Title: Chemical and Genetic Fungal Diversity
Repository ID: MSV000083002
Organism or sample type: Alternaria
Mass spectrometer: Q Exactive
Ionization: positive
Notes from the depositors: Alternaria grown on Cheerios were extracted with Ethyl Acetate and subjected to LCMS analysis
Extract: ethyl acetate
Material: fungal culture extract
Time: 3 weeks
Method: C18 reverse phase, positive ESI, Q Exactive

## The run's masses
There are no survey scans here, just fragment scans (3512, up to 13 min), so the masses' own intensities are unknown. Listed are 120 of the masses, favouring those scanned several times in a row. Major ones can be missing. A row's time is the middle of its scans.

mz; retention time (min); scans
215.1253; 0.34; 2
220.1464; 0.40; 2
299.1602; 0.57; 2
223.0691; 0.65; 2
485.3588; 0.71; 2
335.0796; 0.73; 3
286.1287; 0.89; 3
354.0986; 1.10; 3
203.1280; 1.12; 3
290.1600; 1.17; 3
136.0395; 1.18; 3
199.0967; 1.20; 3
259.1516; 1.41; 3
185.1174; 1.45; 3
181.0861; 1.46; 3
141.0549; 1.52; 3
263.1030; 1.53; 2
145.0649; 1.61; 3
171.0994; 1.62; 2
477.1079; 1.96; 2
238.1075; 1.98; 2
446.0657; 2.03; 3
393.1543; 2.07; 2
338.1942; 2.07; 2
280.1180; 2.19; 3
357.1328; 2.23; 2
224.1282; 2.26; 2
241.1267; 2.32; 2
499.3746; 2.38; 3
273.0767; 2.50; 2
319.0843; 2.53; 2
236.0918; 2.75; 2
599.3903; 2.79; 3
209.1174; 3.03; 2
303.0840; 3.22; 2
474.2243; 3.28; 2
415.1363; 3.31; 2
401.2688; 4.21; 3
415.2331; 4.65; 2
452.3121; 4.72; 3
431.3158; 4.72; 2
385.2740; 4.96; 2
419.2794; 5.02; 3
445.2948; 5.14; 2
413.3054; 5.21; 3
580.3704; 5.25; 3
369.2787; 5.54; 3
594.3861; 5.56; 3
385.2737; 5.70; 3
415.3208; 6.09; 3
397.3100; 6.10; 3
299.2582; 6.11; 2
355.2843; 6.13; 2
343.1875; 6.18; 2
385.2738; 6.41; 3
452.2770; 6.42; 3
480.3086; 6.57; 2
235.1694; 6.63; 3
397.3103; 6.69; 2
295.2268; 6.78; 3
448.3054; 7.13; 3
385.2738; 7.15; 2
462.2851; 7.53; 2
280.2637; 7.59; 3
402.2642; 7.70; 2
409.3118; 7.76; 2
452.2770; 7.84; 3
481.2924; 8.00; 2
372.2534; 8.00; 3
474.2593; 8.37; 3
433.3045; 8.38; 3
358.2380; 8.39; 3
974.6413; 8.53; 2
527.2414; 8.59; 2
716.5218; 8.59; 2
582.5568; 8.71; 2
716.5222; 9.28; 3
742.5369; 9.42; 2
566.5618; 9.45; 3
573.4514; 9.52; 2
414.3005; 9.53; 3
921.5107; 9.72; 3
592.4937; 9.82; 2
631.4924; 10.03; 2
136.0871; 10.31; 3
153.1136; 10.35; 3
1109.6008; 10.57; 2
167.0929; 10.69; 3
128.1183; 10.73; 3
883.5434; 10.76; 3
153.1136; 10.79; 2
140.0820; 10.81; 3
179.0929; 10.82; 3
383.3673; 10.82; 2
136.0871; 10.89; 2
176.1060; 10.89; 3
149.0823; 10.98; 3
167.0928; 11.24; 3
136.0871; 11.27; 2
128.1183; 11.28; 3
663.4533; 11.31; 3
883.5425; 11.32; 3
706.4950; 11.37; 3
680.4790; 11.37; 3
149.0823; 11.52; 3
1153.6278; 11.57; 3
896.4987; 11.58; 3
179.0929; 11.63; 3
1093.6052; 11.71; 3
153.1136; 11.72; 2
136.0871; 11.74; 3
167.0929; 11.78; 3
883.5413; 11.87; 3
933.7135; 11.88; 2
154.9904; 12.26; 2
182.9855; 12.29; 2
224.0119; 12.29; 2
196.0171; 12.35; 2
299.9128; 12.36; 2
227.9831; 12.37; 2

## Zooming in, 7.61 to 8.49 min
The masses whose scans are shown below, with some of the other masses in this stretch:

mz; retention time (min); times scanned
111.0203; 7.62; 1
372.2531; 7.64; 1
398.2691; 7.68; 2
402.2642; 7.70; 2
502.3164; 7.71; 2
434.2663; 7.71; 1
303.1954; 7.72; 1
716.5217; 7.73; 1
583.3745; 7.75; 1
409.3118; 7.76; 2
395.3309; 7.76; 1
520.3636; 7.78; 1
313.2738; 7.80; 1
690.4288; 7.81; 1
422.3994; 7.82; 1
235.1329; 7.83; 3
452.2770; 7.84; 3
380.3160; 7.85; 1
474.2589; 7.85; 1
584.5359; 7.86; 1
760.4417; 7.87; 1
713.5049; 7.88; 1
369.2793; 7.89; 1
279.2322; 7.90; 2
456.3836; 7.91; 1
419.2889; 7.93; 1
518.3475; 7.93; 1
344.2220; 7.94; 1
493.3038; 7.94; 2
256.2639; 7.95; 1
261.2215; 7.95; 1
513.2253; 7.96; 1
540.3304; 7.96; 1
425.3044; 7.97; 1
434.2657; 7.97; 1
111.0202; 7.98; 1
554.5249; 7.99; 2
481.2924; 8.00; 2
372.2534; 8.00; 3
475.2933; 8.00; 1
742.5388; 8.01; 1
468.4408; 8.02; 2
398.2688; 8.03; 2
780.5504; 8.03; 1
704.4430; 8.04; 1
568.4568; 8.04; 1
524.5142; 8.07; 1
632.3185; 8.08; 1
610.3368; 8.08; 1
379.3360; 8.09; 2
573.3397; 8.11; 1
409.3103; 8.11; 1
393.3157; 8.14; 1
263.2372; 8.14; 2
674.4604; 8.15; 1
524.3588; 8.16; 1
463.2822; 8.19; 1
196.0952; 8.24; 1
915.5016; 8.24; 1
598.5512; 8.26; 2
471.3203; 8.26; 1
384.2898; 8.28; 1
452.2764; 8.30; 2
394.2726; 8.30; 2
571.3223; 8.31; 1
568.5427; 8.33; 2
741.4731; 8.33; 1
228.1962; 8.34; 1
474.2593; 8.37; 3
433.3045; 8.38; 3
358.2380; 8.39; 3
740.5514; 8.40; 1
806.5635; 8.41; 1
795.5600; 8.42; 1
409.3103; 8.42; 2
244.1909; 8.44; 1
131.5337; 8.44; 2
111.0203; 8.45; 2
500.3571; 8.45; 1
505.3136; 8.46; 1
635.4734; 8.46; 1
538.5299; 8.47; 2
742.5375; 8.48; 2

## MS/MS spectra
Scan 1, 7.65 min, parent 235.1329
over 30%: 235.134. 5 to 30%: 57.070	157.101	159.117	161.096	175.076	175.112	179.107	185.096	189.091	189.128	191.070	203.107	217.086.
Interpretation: C14H19O3+; most likely C14H18O3 as [M+H]+. No structure assigned.
Possible structures for C14H18O3 [M+H]+ (probability):
  0.28 Phomenin B, CC=C(C)C=C(C)c1cc(OC)c(C)c(=O)o1
  0.14 CC=C(C)C=C(C)c1oc(=O)cc(OC)c1C
  0.04 CCC=C(C)C=Cc1cc(OC)c(C)c(=O)o1
  0.54 something else
Peaks:
  m/z 57.070 C4H9+ (C10H10O3 lost)
  m/z 157.101 C12H13+ (C2H6O3 lost)
  m/z 159.117 C12H15+ (C2H4O3 lost)
  m/z 161.096 C11H13O+ (C3H6O2 lost)
  m/z 175.076 C11H11O2+ (C3H8O lost)
  m/z 175.112 C12H15O+ (C2H4O2 lost)
  m/z 179.107 C11H15O2+ (C3H4O lost)
  m/z 185.096 C13H13O+
  m/z 189.091 C12H13O2+ (C2H6O lost)
  m/z 189.128 C13H17O+ (CH2O2 lost)
  m/z 191.070 C11H11O3+ (C3H8 lost)
  m/z 203.107 C13H15O2+ (CH4O lost)
  m/z 235.134 C14H19O3+ precursor

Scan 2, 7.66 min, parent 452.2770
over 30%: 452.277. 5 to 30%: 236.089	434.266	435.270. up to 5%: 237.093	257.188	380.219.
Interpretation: Likely Antibiotic PF 1052, CCC(C)C1C(=O)C(=C(O)C2C3C(C)CC(C)CC3C=CC2C2(C)OC2C)C(=O)N1C or a close isomer (C26H39NO4, [M+Na]+). Class: Pyrrolidines.
Possible structures for C26H39NO4 [M+Na]+ (probability):
  0.35 Antibiotic PF 1052, CCC(C)C1C(=O)C(=C(O)C2C3C(C)CC(C)CC3C=CC2C2(C)OC2C)C(=O)N1C
  0.04 C=C(C(C)O)C1C=CC2CC(C)CC(C)C2C1C(O)=C1C(=O)C(C(C)CC)N(C)C1=O
  0.04 Trichobotrysin A, CCC(C)C1C(=O)C(=C(O)C2C3C(C)CCCC3C=C(C)C2C2(C)OC2C)C(=O)N1C
  0.57 something else
Peaks:
  m/z 236.089 C10H15NNaO4+
  m/z 257.188 C16H26NaO+ (C10H13NO3 lost)
  m/z 380.219 C22H31NNaO3+ (C4H8O lost)
  m/z 434.266 C26H37NNaO3+ (H2O lost)
  m/z 452.277 C26H39NNaO4+ precursor

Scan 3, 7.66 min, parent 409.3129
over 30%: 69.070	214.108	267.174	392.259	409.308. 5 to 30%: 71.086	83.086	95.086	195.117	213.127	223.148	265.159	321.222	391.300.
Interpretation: Fragments with one fitting formula: 95.086 C7H11+, 83.086 C6H11+, 71.086 C5H11+, 69.070 C5H9+.

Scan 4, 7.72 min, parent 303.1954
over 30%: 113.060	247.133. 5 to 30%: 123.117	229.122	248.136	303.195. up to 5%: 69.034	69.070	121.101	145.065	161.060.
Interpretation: Ion formula C19H27O3+; adduct and structure open.
Peaks:
  m/z 69.070 C5H9+
  m/z 113.060 C6H9O2+ (C13H18O lost)
  m/z 123.117 C9H15+ (C10H12O3 lost)
  m/z 161.060 C10H9O2+ (C9H18O lost)
  m/z 229.122 C15H17O2+ (C4H10O lost)
  m/z 247.133 C15H19O3+ (C4H8 lost)
  m/z 303.195 C19H27O3+ precursor

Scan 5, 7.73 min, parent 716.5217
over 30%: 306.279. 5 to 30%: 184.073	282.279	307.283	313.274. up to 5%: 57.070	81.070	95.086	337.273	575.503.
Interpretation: Ion formula C39H75NO8P+; adduct and structure open. Class: Glycerophospholipids.
Peaks:
  m/z 95.086 C7H11+
  m/z 184.073 C5H15NO4P+
  m/z 282.279 C18H36NO+
  m/z 306.279 C20H36NO+
  m/z 313.274 C19H37O3+
  m/z 575.503 C37H67O4+ (C2H8NO4P lost)

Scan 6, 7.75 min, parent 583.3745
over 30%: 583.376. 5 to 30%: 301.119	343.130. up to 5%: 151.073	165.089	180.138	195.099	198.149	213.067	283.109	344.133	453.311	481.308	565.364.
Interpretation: C29H56N2NaO6S+; most likely C29H56N2O6S as [M+Na]+. No structure assigned.
Possible structures for C29H56N2O6S [M+Na]+ (probability):
  0.22 CCCCCCCCCCCCCCCC(O)CC(=O)SCCNC(=O)CCNC(=O)C(O)C(C)(C)CO (in silico)
  0.78 something else
Peaks:
  m/z 151.073 C7H12NaO2+
  m/z 165.089 C8H14NaO2+
  m/z 180.138 C11H18NO+
  m/z 195.099 C9H16NaO3+
  m/z 198.149 C11H20NO2+
  m/z 343.130 C13H24N2NaO5S+
  m/z 453.311 C23H46N2NaO3S+ (C6H10O3 lost)
  m/z 565.364 C29H54N2NaO5S+ (H2O lost)
  m/z 583.376 C29H56N2NaO6S+ precursor

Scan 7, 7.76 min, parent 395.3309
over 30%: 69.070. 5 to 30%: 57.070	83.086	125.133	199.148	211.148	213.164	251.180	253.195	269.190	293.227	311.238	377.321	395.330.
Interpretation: Ion formula C28H43O+; adduct and structure open. Class: Steroids and steroid derivatives.
Peaks:
  m/z 57.070 C4H9+
  m/z 69.070 C5H9+
  m/z 83.086 C6H11+
  m/z 125.133 C9H17+
  m/z 199.148 C15H19+ (C13H24O lost)
  m/z 211.148 C16H19+ (C12H24O lost)
  m/z 213.164 C16H21+ (C12H22O lost)
  m/z 251.180 C19H23+ (C9H20O lost)
  m/z 253.195 C19H25+ (C9H18O lost)
  m/z 269.190 C19H25O+ (C9H18 lost)
  m/z 293.227 C22H29+ (C6H14O lost)
  m/z 311.238 C22H31O+ (C6H12 lost)
  m/z 377.321 C28H41+ (H2O lost)
  m/z 395.330 C28H43O+ precursor

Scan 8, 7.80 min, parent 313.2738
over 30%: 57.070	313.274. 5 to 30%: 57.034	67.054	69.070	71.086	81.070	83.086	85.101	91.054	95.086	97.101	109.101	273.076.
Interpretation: Ion formula C19H37O3+; adduct and structure open. Class: Glycerolipids.
Peaks:
  m/z 57.034 C3H5O+
  m/z 57.070 C4H9+
  m/z 67.054 C5H7+
  m/z 69.070 C5H9+
  m/z 71.086 C5H11+
  m/z 81.070 C6H9+
  m/z 83.086 C6H11+
  m/z 85.101 C6H13+
  m/z 91.054 C7H7+
  m/z 95.086 C7H11+
  m/z 97.101 C7H13+
  m/z 109.101 C8H13+
  m/z 313.274 C19H37O3+ precursor

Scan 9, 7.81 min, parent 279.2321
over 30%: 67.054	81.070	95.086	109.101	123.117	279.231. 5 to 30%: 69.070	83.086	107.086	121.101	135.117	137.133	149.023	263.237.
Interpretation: FA 18:3, C18H30O2, [M+H]+ (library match).
Peaks:
  m/z 67.054 C5H7+
  m/z 69.070 C5H9+
  m/z 81.070 C6H9+ (C12H22O2 lost)
  m/z 83.086 C6H11+ (C12H20O2 lost)
  m/z 95.086 C7H11+ (C11H20O2 lost)
  m/z 107.086 C8H11+ (C10H20O2 lost)
  m/z 109.101 C8H13+ (C10H18O2 lost)
  m/z 121.101 C9H13+ (C9H18O2 lost)
  m/z 123.117 C9H15+ (C9H16O2 lost)
  m/z 135.117 C10H15+ (C8H16O2 lost)
  m/z 137.133 C10H17+ (C8H14O2 lost)
  m/z 279.231 C18H31O2+ precursor

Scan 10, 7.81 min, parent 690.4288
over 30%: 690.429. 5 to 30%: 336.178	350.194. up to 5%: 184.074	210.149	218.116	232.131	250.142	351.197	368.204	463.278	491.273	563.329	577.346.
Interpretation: [M+Na]+ of C35H61N3O9; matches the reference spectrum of CCC(C)C1C(=O)OC(C(C)C)C(=O)N(C)C(C(C)C)C(=O)OC(C(C)C)C(=O)N(C)C(C(C)C)C(=O)OC(CC(C)C)C(=O)N1C. Stereochemistry is not determined.
Peaks:
  m/z 210.149 C12H20NO2+
  m/z 218.116 C11H17NNaO2+
  m/z 232.131 C12H19NNaO2+
  m/z 250.142 C12H21NNaO3+
  m/z 336.178 C16H27NNaO5+
  m/z 463.278 C23H40N2NaO6+
  m/z 491.273 C24H40N2NaO7+ (C11H21NO2 lost)
  m/z 563.329 C28H48N2NaO8+ (C7H13NO lost)
  m/z 577.346 C29H50N2NaO8+ (C6H11NO lost)
  m/z 690.429 C35H61N3NaO9+ precursor

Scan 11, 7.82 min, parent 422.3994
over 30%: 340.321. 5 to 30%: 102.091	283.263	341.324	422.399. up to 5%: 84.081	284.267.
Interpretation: Ion formula C27H52NO2+; adduct and structure open.
Peaks:
  m/z 102.091 C5H12NO+
  m/z 283.263 C18H35O2+ (C9H17N lost)
  m/z 340.321 C21H42NO2+ (C6H10 lost)
  m/z 422.399 C27H52NO2+ precursor

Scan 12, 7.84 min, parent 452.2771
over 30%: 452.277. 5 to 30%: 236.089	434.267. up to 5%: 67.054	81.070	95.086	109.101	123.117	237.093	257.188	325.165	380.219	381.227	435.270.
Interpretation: Likely Antibiotic PF 1052, CCC(C)C1C(=O)C(=C(O)C2C3C(C)CC(C)CC3C=CC2C2(C)OC2C)C(=O)N1C or a close isomer (C26H39NO4, [M+Na]+).
Possible structures for C26H39NO4 [M+Na]+ (probability):
  0.34 Antibiotic PF 1052, CCC(C)C1C(=O)C(=C(O)C2C3C(C)CC(C)CC3C=CC2C2(C)OC2C)C(=O)N1C
  0.04 C=C(C(C)O)C1C=CC2CC(C)CC(C)C2C1C(O)=C1C(=O)C(C(C)CC)N(C)C1=O
  0.04 Trichobotrysin A, CCC(C)C1C(=O)C(=C(O)C2C3C(C)CCCC3C=C(C)C2C2(C)OC2C)C(=O)N1C
  0.58 something else
Peaks:
  m/z 67.054 C5H7+
  m/z 81.070 C6H9+
  m/z 95.086 C7H11+
  m/z 109.101 C8H13+
  m/z 123.117 C9H15+
  m/z 236.089 C10H15NNaO4+
  m/z 257.188 C16H26NaO+ (C10H13NO3 lost)
  m/z 380.219 C22H31NNaO3+ (C4H8O lost)
  m/z 434.267 C26H37NNaO3+ (H2O lost)
  m/z 452.277 C26H39NNaO4+ precursor

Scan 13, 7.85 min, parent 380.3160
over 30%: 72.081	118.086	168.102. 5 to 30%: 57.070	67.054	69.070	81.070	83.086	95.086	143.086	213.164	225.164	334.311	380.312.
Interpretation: C23H41NO3, [M+H]+: FA 18:2 amide of norvaline or an isomer (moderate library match). Could also be FA 18:2 amide of valine. Belongs to N-acyl amide.
Peaks:
  m/z 57.070 C4H9+
  m/z 67.054 C5H7+
  m/z 69.070 C5H9+
  m/z 72.081 C4H10N+
  m/z 81.070 C6H9+
  m/z 83.086 C6H11+
  m/z 95.086 C7H11+
  m/z 118.086 C5H12NO2+
  m/z 334.311 C22H40NO+ (CH2O2 lost)
  m/z 380.312 C23H42NO3+ precursor

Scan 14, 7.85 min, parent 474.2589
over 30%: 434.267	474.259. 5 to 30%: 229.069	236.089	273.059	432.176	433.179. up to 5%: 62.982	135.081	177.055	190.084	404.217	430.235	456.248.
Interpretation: Comes out with scan 2, and together they fit one molecule, C26H39NO4, as [M+Na]+ there and [M+2Na-H]+ here. Without that clue: Best ion formula, uncertain: C21H42NNaO7P+. This spectrum alone may not be enough to confirm it.
Peaks:
  m/z 135.081 C9H11O+
  m/z 177.055 C10H9O3+
  m/z 434.267 C21H41NO6P+ (HNaO lost)
  m/z 456.248 C21H40NNaO6P+ (H2O lost)
  m/z 474.259 C21H42NNaO7P+ precursor

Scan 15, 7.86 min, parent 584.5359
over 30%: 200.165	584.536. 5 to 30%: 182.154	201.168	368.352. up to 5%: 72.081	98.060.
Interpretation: Best ion formula, uncertain: C34H70N3O4+. Another ion of the same compound would help confirm this.
Peaks:
  m/z 182.154 C11H20NO+
  m/z 200.165 C11H22NO2+
  m/z 368.352 C23H46NO2+
  m/z 584.536 C34H70N3O4+ precursor

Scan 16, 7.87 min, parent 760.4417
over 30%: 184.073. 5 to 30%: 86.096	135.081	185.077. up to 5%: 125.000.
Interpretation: Fragments with one fitting formula: 135.081 C9H11O+, 86.096 C5H12N+.

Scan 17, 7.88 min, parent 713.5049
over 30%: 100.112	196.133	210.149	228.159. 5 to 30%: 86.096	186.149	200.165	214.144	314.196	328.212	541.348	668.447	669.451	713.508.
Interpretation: Tentative formulas, best first: C37H69N4O9+ 0.14. Neutral losses: C2H7N to 668.447. Fragments with one fitting formula: 100.112 C6H14N+, 86.096 C5H12N+.

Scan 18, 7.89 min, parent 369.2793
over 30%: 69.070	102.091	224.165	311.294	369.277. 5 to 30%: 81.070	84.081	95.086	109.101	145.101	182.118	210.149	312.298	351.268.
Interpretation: Neutral losses: H2O to 351.268. Fragments with one fitting formula: 145.101 C11H13+, 109.101 C8H13+, 102.091 C5H12NO+, 95.086 C7H11+, 84.081 C5H10N+, 81.070 C6H9+, 69.070 C5H9+. Commonly read as 84.081 (lysine or pipecolate immonium), though other structures fit.

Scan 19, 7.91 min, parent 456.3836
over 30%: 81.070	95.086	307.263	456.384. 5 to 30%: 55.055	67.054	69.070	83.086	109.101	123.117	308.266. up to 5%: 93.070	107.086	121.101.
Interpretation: Best ion formula, uncertain: C30H50NO2+.
Peaks:
  m/z 55.055 C4H7+
  m/z 67.054 C5H7+
  m/z 69.070 C5H9+
  m/z 81.070 C6H9+
  m/z 83.086 C6H11+
  m/z 93.070 C7H9+
  m/z 95.086 C7H11+
  m/z 107.086 C8H11+
  m/z 109.101 C8H13+
  m/z 121.101 C9H13+
  m/z 123.117 C9H15+
  m/z 307.263 C20H35O2+ (C10H15N lost)
  m/z 456.384 C30H50NO2+ precursor

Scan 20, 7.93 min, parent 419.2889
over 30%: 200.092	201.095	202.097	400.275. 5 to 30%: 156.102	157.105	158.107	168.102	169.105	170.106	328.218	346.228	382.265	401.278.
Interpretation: Fragments with one fitting formula: 156.102 C8H14NO2+.

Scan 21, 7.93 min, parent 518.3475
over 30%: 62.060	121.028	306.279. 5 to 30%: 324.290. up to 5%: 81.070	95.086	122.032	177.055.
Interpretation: C30H48NO6+; most likely C30H47NO6 as [M+H]+. No structure assigned.
Peaks:
  m/z 62.060 C2H8NO+
  m/z 95.086 C7H11+
  m/z 121.028 C7H5O2+
  m/z 306.279 C20H36NO+
  m/z 324.290 C20H38NO2+ (C10H10O4 lost)

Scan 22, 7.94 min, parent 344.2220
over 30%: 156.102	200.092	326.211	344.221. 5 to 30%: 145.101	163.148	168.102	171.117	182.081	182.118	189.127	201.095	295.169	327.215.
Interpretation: C21H30NO3+; most likely C21H29NO3 as [M+H]+. No structure assigned.
Peaks:
  m/z 145.101 C11H13+ (C10H17NO3 lost)
  m/z 156.102 C8H14NO2+ (C13H16O lost)
  m/z 163.148 C12H19+ (C9H11NO3 lost)
  m/z 168.102 C9H14NO2+ (C12H16O lost)
  m/z 171.117 C13H15+ (C8H15NO3 lost)
  m/z 182.081 C9H12NO3+ (C12H18 lost)
  m/z 182.118 C10H16NO2+ (C11H14O lost)
  m/z 189.127 C13H17O+ (C8H13NO2 lost)
  m/z 295.169 C20H23O2+
  m/z 326.211 C21H28NO2+ (H2O lost)
  m/z 344.221 C21H30NO3+ precursor

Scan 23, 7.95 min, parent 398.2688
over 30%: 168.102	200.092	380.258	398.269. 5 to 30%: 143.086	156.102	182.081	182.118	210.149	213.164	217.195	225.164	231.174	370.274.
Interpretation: Best ion formula, uncertain: C25H36NO3+.
Possible structures (probability):
  0.14 CC1CC(C)C2C(C=CC(C3(C)OC3C)C2C(=O)C2=C(O)C(C(C)C)N(C)C2=O)C1 as [M+H-H2O]+
  0.04 CC=C(C)C1C(C)=CC2C=CCC(C)C2C1C(O)=C1C(=O)C(C(C)C)N(C)C1=O as [M+H]+ (in silico)
  0.82 something else
Peaks:
  m/z 143.086 C11H11+
  m/z 156.102 C8H14NO2+
  m/z 168.102 C9H14NO2+
  m/z 182.081 C9H12NO3+
  m/z 182.118 C10H16NO2+
  m/z 210.149 C12H20NO2+ (C13H16O lost)
  m/z 213.164 C16H21+ (C9H15NO3 lost)
  m/z 217.195 C16H25+ (C9H11NO3 lost)
  m/z 225.164 C17H21+ (C8H15NO3 lost)
  m/z 231.174 C16H23O+ (C9H13NO2 lost)
  m/z 370.274 C24H36NO2+ (CO lost)
  m/z 380.258 C25H34NO2+ (H2O lost)
  m/z 398.269 C25H36NO3+ precursor

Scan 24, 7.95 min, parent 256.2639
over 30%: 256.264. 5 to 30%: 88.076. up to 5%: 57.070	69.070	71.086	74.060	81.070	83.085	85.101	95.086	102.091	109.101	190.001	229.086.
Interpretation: Likely Palmitamide, CCCCCCCCCCCCCCCC(N)=O or a close isomer (C16H33NO, [M+H]+). Class: Fatty Acyls.
Peaks:
  m/z 57.070 C4H9+ (C12H25NO lost)
  m/z 69.070 C5H9+ (C11H25NO lost)
  m/z 71.086 C5H11+ (C11H23NO lost)
  m/z 74.060 C3H8NO+ (C13H26 lost)
  m/z 81.070 C6H9+
  m/z 83.085 C6H11+ (C10H23NO lost)
  m/z 85.101 C6H13+ (C10H21NO lost)
  m/z 88.076 C4H10NO+ (C12H24 lost)
  m/z 95.086 C7H11+
  m/z 102.091 C5H12NO+ (C11H22 lost)
  m/z 109.101 C8H13+
  m/z 256.264 C16H34NO+ precursor

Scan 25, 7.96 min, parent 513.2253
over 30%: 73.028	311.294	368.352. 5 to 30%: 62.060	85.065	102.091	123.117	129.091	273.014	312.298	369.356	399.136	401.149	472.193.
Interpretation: Fragments with one fitting formula: 129.091 C7H13O2+, 123.117 C9H15+, 102.091 C5H12NO+, 85.065 C5H9O+, 73.028 C3H5O2+, 62.060 C2H8NO+.

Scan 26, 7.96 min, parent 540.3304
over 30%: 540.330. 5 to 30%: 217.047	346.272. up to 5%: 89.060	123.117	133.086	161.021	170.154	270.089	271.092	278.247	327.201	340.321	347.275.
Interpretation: Comes out with scan 21, and together they fit one molecule, C30H47NO6, as [M+H]+ there and [M+Na]+ here. The ion is then C30H47NNaO6+.
Peaks:
  m/z 123.117 C9H15+
  m/z 161.021 C7H6NaO3+
  m/z 170.154 C10H20NO+
  m/z 217.047 C10H10NaO4+
  m/z 278.247 C18H32NO+
  m/z 340.321 C21H42NO2+
  m/z 346.272 C20H37NNaO2+ (C10H10O4 lost)
  m/z 540.330 C30H47NNaO6+ precursor

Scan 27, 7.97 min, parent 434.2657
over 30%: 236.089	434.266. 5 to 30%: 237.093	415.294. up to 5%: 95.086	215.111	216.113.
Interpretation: Best ion formula, uncertain: C26H37NNaO3+. Another ion of the same compound would help confirm this. Much of the strong signal is not assigned to this ion.

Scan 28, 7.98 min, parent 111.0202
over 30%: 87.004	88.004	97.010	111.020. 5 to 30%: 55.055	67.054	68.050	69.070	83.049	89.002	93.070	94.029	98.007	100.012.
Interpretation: Unassigned.

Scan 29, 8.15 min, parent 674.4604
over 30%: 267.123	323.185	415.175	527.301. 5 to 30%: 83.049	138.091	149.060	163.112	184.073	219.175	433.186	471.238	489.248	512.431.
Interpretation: Ion formula C39H64NO8+; adduct and structure open. Class: Benzene and substituted derivatives.
Peaks:
  m/z 83.049 C5H7O+
  m/z 149.060 C9H9O2+
  m/z 163.112 C11H15O+
  m/z 219.175 C15H23O+
  m/z 267.123 C14H19O5+
  m/z 323.185 C18H27O5+
  m/z 433.186 C23H29O8+
  m/z 489.248 C27H37O8+ (C12H27N lost)
  m/z 512.431 C30H58NO5+ (C9H6O3 lost)

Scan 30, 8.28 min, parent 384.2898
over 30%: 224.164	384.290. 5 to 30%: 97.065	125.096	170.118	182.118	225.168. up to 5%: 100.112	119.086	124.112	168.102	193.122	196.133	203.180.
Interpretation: Level 4: C25H38NO2+.
Peaks:
  m/z 97.065 C6H9O+
  m/z 100.112 C6H14N+
  m/z 119.086 C9H11+
  m/z 124.112 C8H14N+
  m/z 125.096 C8H13O+
  m/z 168.102 C9H14NO2+
  m/z 170.118 C9H16NO2+
  m/z 182.118 C10H16NO2+
  m/z 193.122 C12H17O2+ (C13H21N lost)
  m/z 196.133 C11H18NO2+ (C14H20 lost)
  m/z 203.180 C15H23+ (C10H15NO2 lost)
  m/z 224.164 C13H22NO2+ (C12H16 lost)
  m/z 384.290 C25H38NO2+ precursor

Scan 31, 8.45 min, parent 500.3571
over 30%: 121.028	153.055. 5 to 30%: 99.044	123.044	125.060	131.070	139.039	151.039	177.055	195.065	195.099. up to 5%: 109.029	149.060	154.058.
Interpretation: C27H50NO7+; most likely C27H46O7 as [M+NH4]+. No structure assigned.
Peaks:
  m/z 99.044 C5H7O2+
  m/z 109.029 C6H5O2+
  m/z 121.028 C7H5O2+
  m/z 123.044 C7H7O2+
  m/z 125.060 C7H9O2+
  m/z 131.070 C6H11O3+
  m/z 139.039 C7H7O3+
  m/z 149.060 C9H9O2+
  m/z 151.039 C8H7O3+
  m/z 153.055 C8H9O3+
  m/z 177.055 C10H9O3+
  m/z 195.065 C10H11O4+

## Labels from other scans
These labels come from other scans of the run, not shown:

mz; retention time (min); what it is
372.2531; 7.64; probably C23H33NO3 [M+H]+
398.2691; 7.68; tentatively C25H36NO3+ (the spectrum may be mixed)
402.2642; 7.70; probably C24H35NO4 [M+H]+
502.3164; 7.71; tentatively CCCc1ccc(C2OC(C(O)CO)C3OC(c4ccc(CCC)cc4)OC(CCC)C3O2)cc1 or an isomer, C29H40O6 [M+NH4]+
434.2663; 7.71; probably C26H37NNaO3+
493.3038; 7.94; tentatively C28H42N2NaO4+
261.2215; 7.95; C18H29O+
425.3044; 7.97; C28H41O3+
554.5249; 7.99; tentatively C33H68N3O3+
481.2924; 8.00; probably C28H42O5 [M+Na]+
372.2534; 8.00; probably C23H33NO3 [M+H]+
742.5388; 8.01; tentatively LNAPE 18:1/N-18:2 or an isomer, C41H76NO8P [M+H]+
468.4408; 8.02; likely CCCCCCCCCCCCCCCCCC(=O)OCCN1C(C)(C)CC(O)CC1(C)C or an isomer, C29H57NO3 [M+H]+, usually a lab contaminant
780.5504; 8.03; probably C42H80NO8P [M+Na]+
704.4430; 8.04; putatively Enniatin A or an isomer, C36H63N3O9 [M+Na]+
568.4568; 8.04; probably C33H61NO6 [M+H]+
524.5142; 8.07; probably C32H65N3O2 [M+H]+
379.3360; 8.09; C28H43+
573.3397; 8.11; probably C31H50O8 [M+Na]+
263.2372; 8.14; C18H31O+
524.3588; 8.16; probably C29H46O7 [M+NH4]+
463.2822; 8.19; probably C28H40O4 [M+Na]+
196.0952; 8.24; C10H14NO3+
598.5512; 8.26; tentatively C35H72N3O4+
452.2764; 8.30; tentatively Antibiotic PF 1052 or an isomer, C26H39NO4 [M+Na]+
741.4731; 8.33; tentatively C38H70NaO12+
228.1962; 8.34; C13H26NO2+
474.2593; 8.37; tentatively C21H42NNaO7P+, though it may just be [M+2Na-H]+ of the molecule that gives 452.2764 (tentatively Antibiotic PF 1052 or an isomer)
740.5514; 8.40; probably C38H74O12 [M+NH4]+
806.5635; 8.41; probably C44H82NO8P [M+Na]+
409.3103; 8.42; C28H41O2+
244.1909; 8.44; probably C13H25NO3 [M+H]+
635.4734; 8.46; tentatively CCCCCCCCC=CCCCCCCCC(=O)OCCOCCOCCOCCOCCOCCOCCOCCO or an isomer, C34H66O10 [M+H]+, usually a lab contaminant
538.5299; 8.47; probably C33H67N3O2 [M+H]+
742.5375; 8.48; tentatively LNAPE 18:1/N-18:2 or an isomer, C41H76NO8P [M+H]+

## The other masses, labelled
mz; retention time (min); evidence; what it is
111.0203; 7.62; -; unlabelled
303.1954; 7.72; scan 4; C19H27O3+
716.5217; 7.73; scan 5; C39H75NO8P+
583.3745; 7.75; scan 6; probably C29H56N2O6S [M+Na]+
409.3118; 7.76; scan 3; unlabelled
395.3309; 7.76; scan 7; C28H43O+
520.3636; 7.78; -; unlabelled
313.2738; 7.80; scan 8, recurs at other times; C19H37O3+ (perhaps background, or a peak's tail)
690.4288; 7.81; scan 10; putatively CCC(C)C1C(=O)OC(C(C)C)C(=O)N(C)C(C(C)C)C(=O)OC(C(C)C)C(=O)N(C)C(C(C)C)C(=O)OC(CC(C)C)C(=O)N1C or an isomer, C35H61N3O9 [M+Na]+
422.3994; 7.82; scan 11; C27H52NO2+
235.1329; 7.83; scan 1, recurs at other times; probably C14H18O3 [M+H]+ (perhaps background, or a peak's tail)
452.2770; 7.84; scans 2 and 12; likely Antibiotic PF 1052 or an isomer, C26H39NO4 [M+Na]+
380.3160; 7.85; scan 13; tentatively FA 18:2 amide of norvaline or an isomer, C23H41NO3 [M+H]+
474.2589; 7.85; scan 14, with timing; tentatively C21H42NNaO7P+, though it may just be [M+2Na-H]+ of the molecule that gives 452.2770 (likely Antibiotic PF 1052 or an isomer)
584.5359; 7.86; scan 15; tentatively C34H70N3O4+
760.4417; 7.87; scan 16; unlabelled
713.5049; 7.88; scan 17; unlabelled
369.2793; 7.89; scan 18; unlabelled
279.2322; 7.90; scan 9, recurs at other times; putatively FA 18:3, C18H30O2 [M+H]+ (perhaps background, or a peak's tail)
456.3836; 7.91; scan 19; tentatively C30H50NO2+
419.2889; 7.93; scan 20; unlabelled
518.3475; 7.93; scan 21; probably C30H47NO6 [M+H]+
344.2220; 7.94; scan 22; probably C21H29NO3 [M+H]+
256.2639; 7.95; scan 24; likely Palmitamide or an isomer, C16H33NO [M+H]+, usually a lab contaminant
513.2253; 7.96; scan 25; unlabelled
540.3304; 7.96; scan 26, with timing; probably [M+Na]+ of the molecule that gives 518.3475 (C30H47NO6)
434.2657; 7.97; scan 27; tentatively C26H37NNaO3+ (the spectrum may be mixed)
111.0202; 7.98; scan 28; unlabelled
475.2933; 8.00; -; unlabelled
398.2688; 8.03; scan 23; tentatively C25H36NO3+
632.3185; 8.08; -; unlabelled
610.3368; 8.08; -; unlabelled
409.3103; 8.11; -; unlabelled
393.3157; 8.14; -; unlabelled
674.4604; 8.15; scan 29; C39H64NO8+
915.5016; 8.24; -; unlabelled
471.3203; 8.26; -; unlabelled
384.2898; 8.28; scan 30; C25H38NO2+
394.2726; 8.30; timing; probably [M+H-2H2O]+ of the molecule that gives 452.2764 (tentatively Antibiotic PF 1052 or an isomer)
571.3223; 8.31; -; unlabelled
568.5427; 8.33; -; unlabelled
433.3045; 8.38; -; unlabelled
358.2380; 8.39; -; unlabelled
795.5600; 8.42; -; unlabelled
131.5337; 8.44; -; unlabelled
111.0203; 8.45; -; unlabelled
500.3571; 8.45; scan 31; probably C27H46O7 [M+NH4]+
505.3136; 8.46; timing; probably [M+Na]+ of the molecule that gives 500.3571 (C27H46O7)

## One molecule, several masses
- At 7.93 min, 2 masses probably come from one molecule, C30H47NO6: 518.3475 [M+H]+ and 540.3304 [M+Na]+.
- At 8.30 min, 2 masses probably come from one molecule, tentatively Antibiotic PF 1052 or an isomer (C26H39NO4): 452.2764 [M+Na]+ and 394.2726 [M+H-2H2O]+.
- At 8.45 min, 2 masses probably come from one molecule, C27H46O7: 500.3571 [M+NH4]+ and 505.3136 [M+Na]+.